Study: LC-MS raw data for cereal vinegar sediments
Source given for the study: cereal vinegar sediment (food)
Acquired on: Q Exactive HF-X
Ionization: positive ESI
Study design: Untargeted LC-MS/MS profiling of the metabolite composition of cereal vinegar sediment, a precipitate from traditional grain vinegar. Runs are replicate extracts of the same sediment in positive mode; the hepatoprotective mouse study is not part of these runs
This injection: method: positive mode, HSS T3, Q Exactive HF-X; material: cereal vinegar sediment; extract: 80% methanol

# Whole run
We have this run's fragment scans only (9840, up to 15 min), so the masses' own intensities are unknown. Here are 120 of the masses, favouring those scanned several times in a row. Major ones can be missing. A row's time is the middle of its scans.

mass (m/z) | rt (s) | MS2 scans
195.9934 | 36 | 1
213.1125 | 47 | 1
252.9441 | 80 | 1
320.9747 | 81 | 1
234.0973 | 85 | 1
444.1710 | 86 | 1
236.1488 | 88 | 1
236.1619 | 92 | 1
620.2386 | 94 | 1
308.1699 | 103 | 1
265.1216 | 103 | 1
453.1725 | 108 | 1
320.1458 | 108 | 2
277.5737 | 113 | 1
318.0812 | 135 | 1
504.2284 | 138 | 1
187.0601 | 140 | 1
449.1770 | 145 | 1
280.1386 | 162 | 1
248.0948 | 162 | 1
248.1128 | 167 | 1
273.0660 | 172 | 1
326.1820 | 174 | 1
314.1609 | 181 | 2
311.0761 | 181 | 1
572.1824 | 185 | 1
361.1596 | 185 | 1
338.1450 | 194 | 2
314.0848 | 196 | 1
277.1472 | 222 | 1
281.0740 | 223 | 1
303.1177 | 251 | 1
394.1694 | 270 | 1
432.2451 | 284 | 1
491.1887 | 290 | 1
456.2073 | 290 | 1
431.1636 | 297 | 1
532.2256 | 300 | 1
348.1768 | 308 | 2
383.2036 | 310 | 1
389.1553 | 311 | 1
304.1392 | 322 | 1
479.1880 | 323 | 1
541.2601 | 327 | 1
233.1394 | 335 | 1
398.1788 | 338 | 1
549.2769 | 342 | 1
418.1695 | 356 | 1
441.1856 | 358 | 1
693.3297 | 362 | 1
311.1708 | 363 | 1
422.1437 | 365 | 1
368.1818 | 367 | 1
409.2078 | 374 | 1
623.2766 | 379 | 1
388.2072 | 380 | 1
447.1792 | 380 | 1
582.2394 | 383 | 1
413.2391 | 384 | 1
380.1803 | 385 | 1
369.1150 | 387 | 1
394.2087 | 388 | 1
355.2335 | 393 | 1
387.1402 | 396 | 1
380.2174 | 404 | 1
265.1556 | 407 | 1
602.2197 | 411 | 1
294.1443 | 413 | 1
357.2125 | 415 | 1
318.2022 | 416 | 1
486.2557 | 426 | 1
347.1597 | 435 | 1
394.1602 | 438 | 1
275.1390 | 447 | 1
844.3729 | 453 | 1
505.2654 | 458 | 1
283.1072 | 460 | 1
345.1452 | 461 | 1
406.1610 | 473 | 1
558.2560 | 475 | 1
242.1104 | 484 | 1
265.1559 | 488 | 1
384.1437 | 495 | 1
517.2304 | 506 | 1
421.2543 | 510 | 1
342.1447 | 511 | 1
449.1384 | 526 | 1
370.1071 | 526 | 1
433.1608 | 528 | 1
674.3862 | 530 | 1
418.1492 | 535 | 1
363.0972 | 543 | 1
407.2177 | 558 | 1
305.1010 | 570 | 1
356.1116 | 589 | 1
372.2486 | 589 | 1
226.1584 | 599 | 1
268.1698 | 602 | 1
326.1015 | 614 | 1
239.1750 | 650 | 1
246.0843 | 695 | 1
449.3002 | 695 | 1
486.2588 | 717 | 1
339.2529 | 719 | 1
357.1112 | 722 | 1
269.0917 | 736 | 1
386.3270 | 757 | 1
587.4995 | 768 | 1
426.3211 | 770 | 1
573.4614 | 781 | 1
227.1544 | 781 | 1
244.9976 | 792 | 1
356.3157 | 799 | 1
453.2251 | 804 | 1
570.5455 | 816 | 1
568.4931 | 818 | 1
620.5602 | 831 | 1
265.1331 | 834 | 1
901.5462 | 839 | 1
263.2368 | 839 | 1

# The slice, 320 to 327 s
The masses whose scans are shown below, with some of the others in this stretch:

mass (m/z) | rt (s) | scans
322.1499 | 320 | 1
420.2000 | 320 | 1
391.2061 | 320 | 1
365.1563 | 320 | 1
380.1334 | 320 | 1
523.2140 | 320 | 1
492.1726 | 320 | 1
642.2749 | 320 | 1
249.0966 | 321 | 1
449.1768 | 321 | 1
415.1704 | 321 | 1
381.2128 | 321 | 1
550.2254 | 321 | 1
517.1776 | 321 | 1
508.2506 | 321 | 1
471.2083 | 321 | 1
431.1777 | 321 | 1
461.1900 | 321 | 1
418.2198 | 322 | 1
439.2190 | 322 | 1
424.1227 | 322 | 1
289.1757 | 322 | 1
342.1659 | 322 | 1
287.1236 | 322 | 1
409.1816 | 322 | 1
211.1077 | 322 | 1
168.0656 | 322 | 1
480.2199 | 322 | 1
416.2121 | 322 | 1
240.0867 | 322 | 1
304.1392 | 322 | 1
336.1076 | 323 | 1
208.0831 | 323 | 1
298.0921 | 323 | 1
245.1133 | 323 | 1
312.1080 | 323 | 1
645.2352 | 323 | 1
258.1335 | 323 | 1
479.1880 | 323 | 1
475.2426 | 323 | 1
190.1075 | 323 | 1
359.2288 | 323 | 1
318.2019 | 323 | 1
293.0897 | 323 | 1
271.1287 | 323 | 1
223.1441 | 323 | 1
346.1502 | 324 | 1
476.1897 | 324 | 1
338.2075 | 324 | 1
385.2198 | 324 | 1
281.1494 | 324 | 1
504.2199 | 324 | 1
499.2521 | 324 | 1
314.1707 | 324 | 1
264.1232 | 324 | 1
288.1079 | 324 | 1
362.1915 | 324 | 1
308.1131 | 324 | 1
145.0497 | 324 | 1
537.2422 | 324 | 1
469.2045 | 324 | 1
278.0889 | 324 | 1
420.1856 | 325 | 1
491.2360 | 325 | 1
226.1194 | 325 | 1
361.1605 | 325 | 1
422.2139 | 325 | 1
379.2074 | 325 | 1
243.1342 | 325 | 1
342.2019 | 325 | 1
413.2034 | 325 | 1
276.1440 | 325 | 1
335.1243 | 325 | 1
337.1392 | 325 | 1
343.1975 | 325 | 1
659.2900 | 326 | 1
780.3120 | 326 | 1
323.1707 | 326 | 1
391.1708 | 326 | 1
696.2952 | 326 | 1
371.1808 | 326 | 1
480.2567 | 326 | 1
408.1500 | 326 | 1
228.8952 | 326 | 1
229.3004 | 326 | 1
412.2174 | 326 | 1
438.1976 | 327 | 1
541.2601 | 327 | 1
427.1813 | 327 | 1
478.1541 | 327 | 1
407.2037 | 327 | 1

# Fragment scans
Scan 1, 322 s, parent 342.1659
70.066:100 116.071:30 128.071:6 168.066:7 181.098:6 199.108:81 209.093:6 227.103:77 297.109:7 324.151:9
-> The ion is C15H24N3O6+.
Peak formulas, by exact mass:
- 70.066 C4H8N+
- 116.071 C5H10NO2+
- 128.071 C6H10NO2+
- 168.066 C8H10NO3+ (C7H14N2O3 lost)
- 181.098 C9H13N2O2+ (C6H11NO4 lost)
- 199.108 C9H15N2O3+ (C6H9NO3 lost)
- 209.093 C10H13N2O3+ (C5H11NO3 lost)
- 227.103 C10H15N2O4+ (C5H9NO2 lost)
- 297.109 C13H17N2O6+ (C2H7N lost)

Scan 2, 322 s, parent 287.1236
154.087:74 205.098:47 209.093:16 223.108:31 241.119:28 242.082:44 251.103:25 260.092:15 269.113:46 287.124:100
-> The ion is C12H19N2O6+.
Peak formulas, by exact mass:
- 154.087 C8H12NO2+ (C4H7NO4 lost)
- 205.098 C11H13N2O2+
- 209.093 C10H13N2O3+ (C2H6O3 lost)
- 223.108 C11H15N2O3+ (CH2O2 + H2O lost)
- 241.119 C11H17N2O4+ (CH2O2 lost)
- 251.103 C12H15N2O4+ (2 H2O lost)
- 287.124 precursor

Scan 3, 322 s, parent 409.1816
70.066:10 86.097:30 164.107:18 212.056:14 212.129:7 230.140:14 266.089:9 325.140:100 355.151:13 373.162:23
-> Likely formula C16H28N2O10 ([M+H]+, ion C16H29N2O10+).
Peak formulas, by exact mass:
- 70.066 C4H8N+
- 86.097 C5H12N+
- 164.107 C10H14NO+
- 212.056 C9H10NO5+
- 212.129 C11H18NO3+ (C5H11NO7 lost)
- 230.140 C11H20NO4+ (C5H9NO6 lost)
- 266.089 C9H16NO8+ (C7H13NO2 lost)
- 325.140 C15H21N2O6+
- 355.151 C16H23N2O7+ (3 H2O lost)
- 373.162 C16H25N2O8+ (2 H2O lost)

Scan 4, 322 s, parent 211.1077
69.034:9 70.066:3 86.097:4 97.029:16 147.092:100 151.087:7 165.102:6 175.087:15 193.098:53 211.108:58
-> The ion is C10H15N2O3+.
Peak formulas, by exact mass:
- 69.034 C4H5O+ (C6H10N2O2 lost)
- 86.097 C5H12N+ (C5H3NO3 lost)
- 97.029 C5H5O2+ (C5H10N2O lost)
- 147.092 C9H11N2+ (CH2O2 + H2O lost)
- 151.087 C8H11N2O+ (C2H4O2 lost)
- 165.102 C9H13N2O+ (CH2O2 lost)
- 175.087 C10H11N2O+ (2 H2O lost)
- 193.098 C10H13N2O2+ (H2O lost)
- 211.108 precursor

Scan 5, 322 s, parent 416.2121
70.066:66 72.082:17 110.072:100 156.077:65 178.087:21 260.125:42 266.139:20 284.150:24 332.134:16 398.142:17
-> By mass alone: 156.077 C6H10N3O2+, 110.072 C5H8N3+, 72.082 C4H10N+, 70.066 C4H8N+.

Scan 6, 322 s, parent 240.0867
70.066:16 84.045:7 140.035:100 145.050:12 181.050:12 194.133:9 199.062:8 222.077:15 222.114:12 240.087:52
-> The ion is C11H14NO5+.
Peak formulas, by exact mass:
- 70.066 C4H8N+ (C7H6O5 lost)
- 84.045 C4H6NO+ (C7H8O4 lost)
- 140.035 C6H6NO3+ (C5H8O2 lost)
- 145.050 C6H9O4+ (C5H5NO lost)
- 181.050 C9H9O4+ (C2H5NO lost)
- 222.077 C11H12NO4+ (H2O lost)
- 240.087 precursor

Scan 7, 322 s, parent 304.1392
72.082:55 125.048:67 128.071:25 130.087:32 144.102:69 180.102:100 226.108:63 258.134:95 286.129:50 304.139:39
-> The ion is C13H22NO7+.
Peak formulas, by exact mass:
- 72.082 C4H10N+
- 125.048 C6H7NO2+•
- 128.071 C6H10NO2+ (C7H12O5 lost)
- 130.087 C6H12NO2+ (C7H10O5 lost)
- 144.102 C7H14NO2+ (C6H8O5 lost)
- 180.102 C10H14NO2+ (C3H8O5 lost)
- 226.108 C11H16NO4+ (C2H6O3 lost)
- 258.134 C12H20NO5+ (CH2O2 lost)
- 286.129 C13H20NO6+ (H2O lost)
- 304.139 precursor

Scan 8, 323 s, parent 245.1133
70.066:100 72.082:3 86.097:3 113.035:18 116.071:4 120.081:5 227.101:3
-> The ion is C10H17N2O5+.
Peak formulas, by exact mass:
- 70.066 C4H8N+ (C6H9NO5 lost)
- 113.035 C4H5N2O2+ (C6H12O3 lost)
- 120.081 C8H10N+ (C2H7NO5 lost)

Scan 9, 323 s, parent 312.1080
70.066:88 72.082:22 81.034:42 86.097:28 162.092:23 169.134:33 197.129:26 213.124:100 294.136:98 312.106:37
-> Tentative composition C14H18NO7+. Another ion of the same compound would help confirm this.

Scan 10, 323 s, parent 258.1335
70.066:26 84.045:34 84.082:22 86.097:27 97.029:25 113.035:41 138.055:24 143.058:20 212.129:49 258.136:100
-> Likely formula C12H19NO5 ([M+H]+, ion C12H20NO5+). Likely class: Carboxylic acids and derivatives.
Peak formulas, by exact mass:
- 70.066 C4H8N+ (C8H12O5 lost)
- 84.045 C4H6NO+ (C8H14O4 lost)
- 84.082 C5H10N+ (C7H10O5 lost)
- 86.097 C5H12N+ (C7H8O5 lost)
- 97.029 C5H5O2+ (C7H15NO3 lost)
- 138.055 C7H8NO2+ (C5H12O3 lost)
- 212.129 C11H18NO3+ (CH2O2 lost)
- 258.136 precursor
Structure candidates for C12H19NO5 [M+H]+, most likely first:
- 2-(cyclohexanecarbonylamino)pentanedioic acid, O=C(O)CCC(NC(=O)C1CCCCC1)C(=O)O 0.15
- 2-[[(E)-hept-2-enoyl]amino]pentanedioic acid, CCCCC=CC(=O)NC(CCC(=O)O)C(=O)O 0.10
- not listed 0.75

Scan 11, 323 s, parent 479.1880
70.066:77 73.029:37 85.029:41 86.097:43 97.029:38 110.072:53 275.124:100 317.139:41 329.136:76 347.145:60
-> By mass alone: 110.072 C5H8N3+, 97.029 C5H5O2+, 86.097 C5H12N+, 85.029 C4H5O2+, 70.066 C4H8N+.

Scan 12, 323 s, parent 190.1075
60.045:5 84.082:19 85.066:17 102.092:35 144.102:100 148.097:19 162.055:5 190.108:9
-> The ion is C8H16NO4+.
Peak formulas, by exact mass:
- 60.045 C2H6NO+ (C6H10O3 lost)
- 84.082 C5H10N+ (C3H6O4 lost)
- 85.066 C5H9O+ (C3H7NO3 lost)
- 102.092 C5H12NO+ (C3H4O3 lost)
- 144.102 C7H14NO2+ (CH2O2 lost)
- 148.097 C6H14NO3+ (C2H2O lost)
- 190.108 precursor

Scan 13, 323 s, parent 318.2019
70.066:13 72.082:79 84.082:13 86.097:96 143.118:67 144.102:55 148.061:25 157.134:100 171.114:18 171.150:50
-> Likely formula C14H27N3O5 ([M+H]+, ion C14H28N3O5+).
Peak formulas, by exact mass:
- 70.066 C4H8N+
- 72.082 C4H10N+
- 84.082 C5H10N+
- 86.097 C5H12N+
- 143.118 C7H15N2O+ (C7H13NO4 lost)
- 144.102 C7H14NO2+ (C7H14N2O3 lost)
- 148.061 C5H10NO4+ (C9H18N2O lost)
- 157.134 C8H17N2O+ (C6H11NO4 lost)
- 171.114 C8H15N2O2+ (C6H13NO3 lost)
- 171.150 C9H19N2O+ (C5H9NO4 lost)

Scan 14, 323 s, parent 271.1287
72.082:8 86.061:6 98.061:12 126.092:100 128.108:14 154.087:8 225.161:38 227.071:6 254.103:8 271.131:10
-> The ion is C12H19N2O5+.
Peak formulas, by exact mass:
- 72.082 C4H10N+ (C8H9NO5 lost)
- 86.061 C4H8NO+ (C8H11NO4 lost)
- 98.061 C5H8NO+ (C7H11NO4 lost)
- 126.092 C7H12NO+ (C5H7NO4 lost)
- 128.108 C7H14NO+ (C5H5NO4 lost)
- 154.087 C8H12NO2+ (C4H7NO3 lost)
- 254.103 C12H16NO5+ (NH3 lost)
- 271.131 precursor

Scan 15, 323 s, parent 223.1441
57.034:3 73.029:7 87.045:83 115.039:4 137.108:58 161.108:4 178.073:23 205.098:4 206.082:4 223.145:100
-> The ion is C12H19N2O2+.
Peak formulas, by exact mass:
- 73.029 C3H5O2+ (C9H14N2 lost)
- 87.045 C4H7O2+ (C8H12N2 lost)
- 137.108 C8H13N2+ (C4H6O2 lost)
- 161.108 C10H13N2+ (C2H6O2 lost)
- 223.145 precursor

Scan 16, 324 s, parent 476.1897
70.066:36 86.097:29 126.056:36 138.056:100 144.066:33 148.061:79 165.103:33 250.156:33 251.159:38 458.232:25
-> By mass alone: 165.103 C9H13N2O+, 148.061 C5H10NO4+, 144.066 C6H10NO3+, 138.056 C7H8NO2+, 126.056 C6H8NO2+, 86.097 C5H12N+, 70.066 C4H8N+.

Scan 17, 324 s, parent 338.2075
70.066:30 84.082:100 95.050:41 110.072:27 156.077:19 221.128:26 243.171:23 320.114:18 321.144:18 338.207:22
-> Formula candidates: C17H28N3O4+ 0.58. Top candidate: [M+H]+ of C17H27N3O4. Under C17H28N3O4+: fragment formulas: 243.171 C12H23N2O3+, 156.077 C6H10N3O2+, 110.072 C5H8N3+, 95.050 C6H7O+, 84.082 C5H10N+, 70.066 C4H8N+.

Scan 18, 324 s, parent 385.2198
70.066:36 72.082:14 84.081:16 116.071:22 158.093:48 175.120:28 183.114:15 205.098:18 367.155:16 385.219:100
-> Formula candidates: C16H29N6O5+ 0.25. By mass alone: 158.093 C6H12N3O2+, 116.071 C5H10NO2+, 84.081 C5H10N+, 72.082 C4H10N+, 70.066 C4H8N+.

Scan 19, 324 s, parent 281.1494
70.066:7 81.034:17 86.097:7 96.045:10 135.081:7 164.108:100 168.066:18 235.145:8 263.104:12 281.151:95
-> The ion is C14H21N2O4+.
Peak formulas, by exact mass:
- 70.066 C4H8N+
- 81.034 C5H5O+
- 86.097 C5H12N+ (C9H9NO4 lost)
- 96.045 C5H6NO+ (C9H15NO3 lost)
- 135.081 C9H11O+ (C5H10N2O3 lost)
- 164.108 C10H14NO+ (C4H7NO3 lost)
- 168.066 C8H10NO3+ (C6H11NO lost)
- 235.145 C13H19N2O2+ (CH2O2 lost)
- 281.151 precursor

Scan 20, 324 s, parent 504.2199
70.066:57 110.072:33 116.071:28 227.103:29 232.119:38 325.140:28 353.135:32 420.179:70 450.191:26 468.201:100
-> Mass differences fit 2 H2O to 468.201, 3 H2O to 450.191. By mass alone: 116.071 C5H10NO2+, 110.072 C5H8N3+.

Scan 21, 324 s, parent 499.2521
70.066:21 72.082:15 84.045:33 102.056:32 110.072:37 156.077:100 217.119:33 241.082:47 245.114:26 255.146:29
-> By mass alone: 156.077 C6H10N3O2+, 110.072 C5H8N3+, 102.056 C4H8NO2+, 84.045 C4H6NO+, 72.082 C4H10N+, 70.066 C4H8N+.

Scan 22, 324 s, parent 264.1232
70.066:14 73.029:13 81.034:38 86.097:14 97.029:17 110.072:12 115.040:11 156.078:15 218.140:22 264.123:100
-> Likely formula C14H17NO4 ([M+H]+, ion C14H18NO4+).
Peak formulas, by exact mass:
- 70.066 C4H8N+ (C10H10O4 lost)
- 73.029 C3H5O2+ (C11H13NO2 lost)
- 81.034 C5H5O+ (C9H13NO3 lost)
- 86.097 C5H12N+ (C9H6O4 lost)
- 97.029 C5H5O2+ (C9H13NO2 lost)
- 115.040 C5H7O3+ (C9H11NO lost)
- 264.123 precursor

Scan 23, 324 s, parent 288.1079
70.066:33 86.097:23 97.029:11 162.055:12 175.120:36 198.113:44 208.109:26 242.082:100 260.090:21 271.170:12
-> By mass alone: 97.029 C5H5O2+, 86.097 C5H12N+, 70.066 C4H8N+.

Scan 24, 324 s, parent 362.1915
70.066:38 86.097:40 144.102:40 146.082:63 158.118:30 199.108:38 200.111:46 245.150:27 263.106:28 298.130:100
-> Tentative composition C15H28N3O7+.
Peak formulas, by exact mass:
- 70.066 C4H8N+
- 86.097 C5H12N+
- 144.102 C7H14NO2+
- 146.082 C6H12NO3+
- 158.118 C8H16NO2+
- 199.108 C9H15N2O3+ (C6H13NO4 lost)
- 245.150 C11H21N2O4+ (C4H7NO3 lost)
- 298.130 C14H20NO6+

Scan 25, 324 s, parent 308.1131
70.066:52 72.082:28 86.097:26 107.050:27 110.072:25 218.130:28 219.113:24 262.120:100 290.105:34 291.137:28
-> By mass alone: 110.072 C5H8N3+, 107.050 C7H7O+, 86.097 C5H12N+, 72.082 C4H10N+, 70.066 C4H8N+.

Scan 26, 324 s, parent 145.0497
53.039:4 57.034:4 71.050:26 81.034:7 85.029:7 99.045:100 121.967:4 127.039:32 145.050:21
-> The ion is C6H9O4+.
Peak formulas, by exact mass:
- 57.034 C3H5O+ (C3H4O3 lost)
- 71.050 C4H7O+ (C2H2O3 lost)
- 81.034 C5H5O+ (CH2O2 + H2O lost)
- 85.029 C4H5O2+ (C2H4O2 lost)
- 99.045 C5H7O2+ (CH2O2 lost)
- 127.039 C6H7O3+ (H2O lost)
- 145.050 precursor

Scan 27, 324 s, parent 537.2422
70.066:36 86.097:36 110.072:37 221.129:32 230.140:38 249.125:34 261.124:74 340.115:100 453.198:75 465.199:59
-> By mass alone: 110.072 C5H8N3+, 86.097 C5H12N+, 70.066 C4H8N+.

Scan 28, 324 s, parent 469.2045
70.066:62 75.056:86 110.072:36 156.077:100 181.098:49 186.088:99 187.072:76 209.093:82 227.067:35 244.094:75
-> By mass alone: 156.077 C6H10N3O2+, 110.072 C5H8N3+, 75.056 C2H7N2O+, 70.066 C4H8N+.

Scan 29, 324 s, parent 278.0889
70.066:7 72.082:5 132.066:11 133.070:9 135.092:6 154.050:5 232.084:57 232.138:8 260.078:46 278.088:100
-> Mass differences fit CH2O2 to 232.084. By mass alone: 154.050 C7H8NO3+, 135.092 C8H11N2+, 132.066 C5H10NO3+, 72.082 C4H10N+, 70.066 C4H8N+.

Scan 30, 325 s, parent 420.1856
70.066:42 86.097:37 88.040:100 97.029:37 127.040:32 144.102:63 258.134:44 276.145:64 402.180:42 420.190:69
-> Tentative composition C18H30NO10+. Another ion of the same compound would help confirm this.
Peak formulas, by exact mass:
- 70.066 C4H8N+
- 86.097 C5H12N+
- 88.040 C3H6NO2+
- 97.029 C5H5O2+
- 127.040 C6H7O3+
- 144.102 C7H14NO2+
- 258.134 C12H20NO5+ (C6H10O5 lost)
- 276.145 C12H22NO6+ (C6H8O4 lost)
- 420.190 precursor

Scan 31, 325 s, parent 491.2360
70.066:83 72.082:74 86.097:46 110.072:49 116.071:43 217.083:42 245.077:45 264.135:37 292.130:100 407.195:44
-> By mass alone: 116.071 C5H10NO2+, 110.072 C5H8N3+, 86.097 C5H12N+, 70.066 C4H8N+.

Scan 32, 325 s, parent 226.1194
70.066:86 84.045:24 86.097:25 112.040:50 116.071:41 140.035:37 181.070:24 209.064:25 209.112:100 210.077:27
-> Tentative composition C10H16N3O3+. This scan alone may not settle the call.
Peak formulas, by exact mass:
- 70.066 C4H8N+ (C6H8N2O3 lost)
- 84.045 C4H6NO+ (C6H10N2O2 lost)
- 86.097 C5H12N+ (C5H4N2O3 lost)
- 112.040 C5H6NO2+ (C5H10N2O lost)
- 116.071 C5H10NO2+ (C5H6N2O lost)
- 140.035 C6H6NO3+ (C4H10N2 lost)

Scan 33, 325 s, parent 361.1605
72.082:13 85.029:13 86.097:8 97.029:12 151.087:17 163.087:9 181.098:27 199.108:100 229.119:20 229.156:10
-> Tentative composition C15H25N2O8+.
Peak formulas, by exact mass:
- 72.082 C4H10N+
- 85.029 C4H5O2+
- 86.097 C5H12N+
- 97.029 C5H5O2+
- 151.087 C8H11N2O+
- 163.087 C9H11N2O+ (C6H14O7 lost)
- 181.098 C9H13N2O2+ (C6H12O6 lost)
- 199.108 C9H15N2O3+ (C6H10O5 lost)
- 229.119 C10H17N2O4+ (C5H8O4 lost)
- 229.156 C11H21N2O3+ (C4H4O5 lost)

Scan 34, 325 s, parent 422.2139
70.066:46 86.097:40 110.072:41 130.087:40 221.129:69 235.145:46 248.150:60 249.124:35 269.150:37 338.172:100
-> By mass alone: 130.087 C6H12NO2+, 110.072 C5H8N3+, 86.097 C5H12N+, 70.066 C4H8N+.

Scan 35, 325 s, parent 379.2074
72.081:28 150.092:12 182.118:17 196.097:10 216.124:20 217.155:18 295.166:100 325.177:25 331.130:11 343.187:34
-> Likely formula C16H30N2O8 ([M+H]+, ion C16H31N2O8+).
Peak formulas, by exact mass:
- 72.081 C4H10N+
- 150.092 C9H12NO+
- 182.118 C10H16NO2+ (C6H15NO6 lost)
- 196.097 C10H14NO3+
- 216.124 C10H18NO4+ (C6H13NO4 lost)
- 217.155 C10H21N2O3+ (C6H10O5 lost)
- 295.166 C15H23N2O4+
- 325.177 C16H25N2O5+ (3 H2O lost)
- 343.187 C16H27N2O6+ (2 H2O lost)
Structure candidates for C16H30N2O8 [M+H]+, most likely first:
- CC(C)C(NC(=O)C(NCC(=O)C(O)C(O)C(O)CO)C(C)C)C(=O)O (in silico) 0.12
- CC(C)C(NC(=O)C(NCC1(O)OC(CO)C(O)C1O)C(C)C)C(=O)O (in silico) 0.04
- not listed 0.84

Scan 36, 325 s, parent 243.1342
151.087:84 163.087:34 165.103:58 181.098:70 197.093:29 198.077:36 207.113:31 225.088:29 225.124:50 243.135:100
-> The ion is C11H19N2O4+.
Peak formulas, by exact mass:
- 151.087 C8H11N2O+ (C3H8O3 lost)
- 163.087 C9H11N2O+
- 165.103 C9H13N2O+ (C2H6O3 lost)
- 181.098 C9H13N2O2+ (C2H6O2 lost)
- 197.093 C9H13N2O3+ (C2H6O lost)
- 198.077 C9H12NO4+ (C2H7N lost)
- 207.113 C11H15N2O2+ (2 H2O lost)
- 225.124 C11H17N2O3+ (H2O lost)
- 243.135 precursor

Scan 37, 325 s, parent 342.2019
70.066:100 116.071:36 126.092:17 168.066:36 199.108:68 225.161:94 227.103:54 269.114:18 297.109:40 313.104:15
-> Tentative composition C16H28N3O5+. Another ion of the same compound would help confirm this.
Peak formulas, by exact mass:
- 70.066 C4H8N+
- 116.071 C5H10NO2+
- 126.092 C7H12NO+
- 168.066 C8H10NO3+ (C8H18N2O2 lost)
- 199.108 C9H15N2O3+ (C7H13NO2 lost)
- 225.161 C12H21N2O2+ (C4H7NO3 lost)
- 227.103 C10H15N2O4+ (C6H13NO lost)
- 269.114 C12H17N2O5+ (C4H11N lost)

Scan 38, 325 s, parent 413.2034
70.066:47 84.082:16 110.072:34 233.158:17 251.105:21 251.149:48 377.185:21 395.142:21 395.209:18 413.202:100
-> Mass differences fit 2 H2O to 377.185. By mass alone: 110.072 C5H8N3+, 84.082 C5H10N+, 70.066 C4H8N+.

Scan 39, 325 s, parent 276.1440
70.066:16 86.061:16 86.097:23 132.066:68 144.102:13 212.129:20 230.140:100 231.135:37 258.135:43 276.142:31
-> The ion is C12H22NO6+. Likely class: Carboxylic acids and derivatives.
Peak formulas, by exact mass:
- 70.066 C4H8N+
- 86.061 C4H8NO+ (C8H14O5 lost)
- 86.097 C5H12N+ (C7H10O6 lost)
- 132.066 C5H10NO3+ (C7H12O3 lost)
- 144.102 C7H14NO2+ (C5H8O4 lost)
- 212.129 C11H18NO3+ (CH2O2 + H2O lost)
- 230.140 C11H20NO4+ (CH2O2 lost)
- 258.135 C12H20NO5+ (H2O lost)
- 276.142 precursor

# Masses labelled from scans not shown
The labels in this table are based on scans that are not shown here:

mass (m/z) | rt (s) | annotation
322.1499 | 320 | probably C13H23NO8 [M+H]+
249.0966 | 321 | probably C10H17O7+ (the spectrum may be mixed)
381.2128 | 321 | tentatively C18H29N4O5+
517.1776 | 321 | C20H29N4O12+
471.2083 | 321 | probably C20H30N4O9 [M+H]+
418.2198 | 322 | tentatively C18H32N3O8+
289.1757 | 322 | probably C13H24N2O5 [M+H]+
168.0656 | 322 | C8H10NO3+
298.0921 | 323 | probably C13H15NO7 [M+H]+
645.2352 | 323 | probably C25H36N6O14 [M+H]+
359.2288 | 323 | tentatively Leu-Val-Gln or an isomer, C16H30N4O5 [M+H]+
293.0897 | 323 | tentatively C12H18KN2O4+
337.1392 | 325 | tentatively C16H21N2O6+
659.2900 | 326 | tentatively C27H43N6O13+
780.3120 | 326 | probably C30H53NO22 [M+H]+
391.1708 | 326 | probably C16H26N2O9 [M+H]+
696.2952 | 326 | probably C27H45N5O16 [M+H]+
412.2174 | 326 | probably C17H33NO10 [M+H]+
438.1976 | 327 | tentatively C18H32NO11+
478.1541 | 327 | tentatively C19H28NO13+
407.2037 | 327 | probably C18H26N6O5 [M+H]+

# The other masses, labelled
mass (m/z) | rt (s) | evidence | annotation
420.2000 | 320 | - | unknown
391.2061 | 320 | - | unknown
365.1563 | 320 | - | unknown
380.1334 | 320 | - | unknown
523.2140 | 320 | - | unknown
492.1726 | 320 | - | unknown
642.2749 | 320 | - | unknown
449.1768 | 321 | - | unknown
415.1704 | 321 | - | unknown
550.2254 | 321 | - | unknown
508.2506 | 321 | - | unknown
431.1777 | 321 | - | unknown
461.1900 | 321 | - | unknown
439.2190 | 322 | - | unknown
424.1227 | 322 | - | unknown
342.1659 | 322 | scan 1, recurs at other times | C15H24N3O6+ (perhaps background, or a peak's tail)
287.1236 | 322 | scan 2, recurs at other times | C12H19N2O6+ (perhaps background, or a peak's tail)
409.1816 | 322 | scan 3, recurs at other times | probably C16H28N2O10 [M+H]+ (perhaps background, or a peak's tail)
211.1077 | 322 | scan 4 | C10H15N2O3+
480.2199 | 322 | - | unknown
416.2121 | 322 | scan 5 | unknown
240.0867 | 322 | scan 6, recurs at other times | C11H14NO5+ (perhaps background, or a peak's tail)
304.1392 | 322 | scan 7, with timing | probably [M+H-H2O]+ of the molecule that gives 322.1499 (C13H23NO8)
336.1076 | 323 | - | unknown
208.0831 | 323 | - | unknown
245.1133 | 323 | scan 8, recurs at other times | C10H17N2O5+ (perhaps background, or a peak's tail)
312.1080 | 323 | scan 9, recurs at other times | tentatively C14H18NO7+ (perhaps background, or a peak's tail)
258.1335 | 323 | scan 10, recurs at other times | probably C12H19NO5 [M+H]+ (perhaps background, or a peak's tail)
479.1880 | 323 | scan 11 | unknown
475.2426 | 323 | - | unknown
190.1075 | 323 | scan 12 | C8H16NO4+
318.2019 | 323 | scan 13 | probably C14H27N3O5 [M+H]+
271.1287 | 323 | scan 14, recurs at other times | C12H19N2O5+ (perhaps background, or a peak's tail)
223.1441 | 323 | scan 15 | C12H19N2O2+
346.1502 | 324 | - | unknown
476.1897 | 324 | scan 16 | unknown
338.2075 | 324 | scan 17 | unknown
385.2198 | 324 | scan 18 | unknown
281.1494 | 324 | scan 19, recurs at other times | C14H21N2O4+ (perhaps background, or a peak's tail)
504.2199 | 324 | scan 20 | unknown
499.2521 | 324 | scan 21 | unknown
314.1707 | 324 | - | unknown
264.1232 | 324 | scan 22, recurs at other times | probably C14H17NO4 [M+H]+ (perhaps background, or a peak's tail)
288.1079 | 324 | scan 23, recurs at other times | unknown (perhaps background, or a peak's tail)
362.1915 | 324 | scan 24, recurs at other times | tentatively C15H28N3O7+ (perhaps background, or a peak's tail)
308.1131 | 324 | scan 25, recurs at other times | unknown (perhaps background, or a peak's tail)
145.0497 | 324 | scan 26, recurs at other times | C6H9O4+ (perhaps background, or a peak's tail)
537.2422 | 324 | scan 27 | unknown
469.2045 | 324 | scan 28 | unknown
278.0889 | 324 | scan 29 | unknown
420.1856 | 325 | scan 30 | tentatively C18H30NO10+
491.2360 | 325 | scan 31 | unknown
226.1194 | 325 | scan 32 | tentatively C10H16N3O3+
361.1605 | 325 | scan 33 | tentatively C15H25N2O8+
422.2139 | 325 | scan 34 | unknown
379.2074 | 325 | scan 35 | probably C16H30N2O8 [M+H]+
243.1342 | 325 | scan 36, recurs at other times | C11H19N2O4+ (perhaps background, or a peak's tail)
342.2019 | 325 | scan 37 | tentatively C16H28N3O5+
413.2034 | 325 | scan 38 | unknown
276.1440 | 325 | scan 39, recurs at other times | C12H22NO6+ (perhaps background, or a peak's tail)
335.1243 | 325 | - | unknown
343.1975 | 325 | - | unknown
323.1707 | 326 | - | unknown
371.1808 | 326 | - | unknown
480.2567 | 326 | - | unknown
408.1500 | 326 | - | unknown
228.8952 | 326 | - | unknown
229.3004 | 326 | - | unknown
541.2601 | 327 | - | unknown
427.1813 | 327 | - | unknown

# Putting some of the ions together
- At 320 s, 2 masses probably come from one molecule, C13H23NO8: 322.1499 [M+H]+ and 304.1392 [M+H-H2O]+.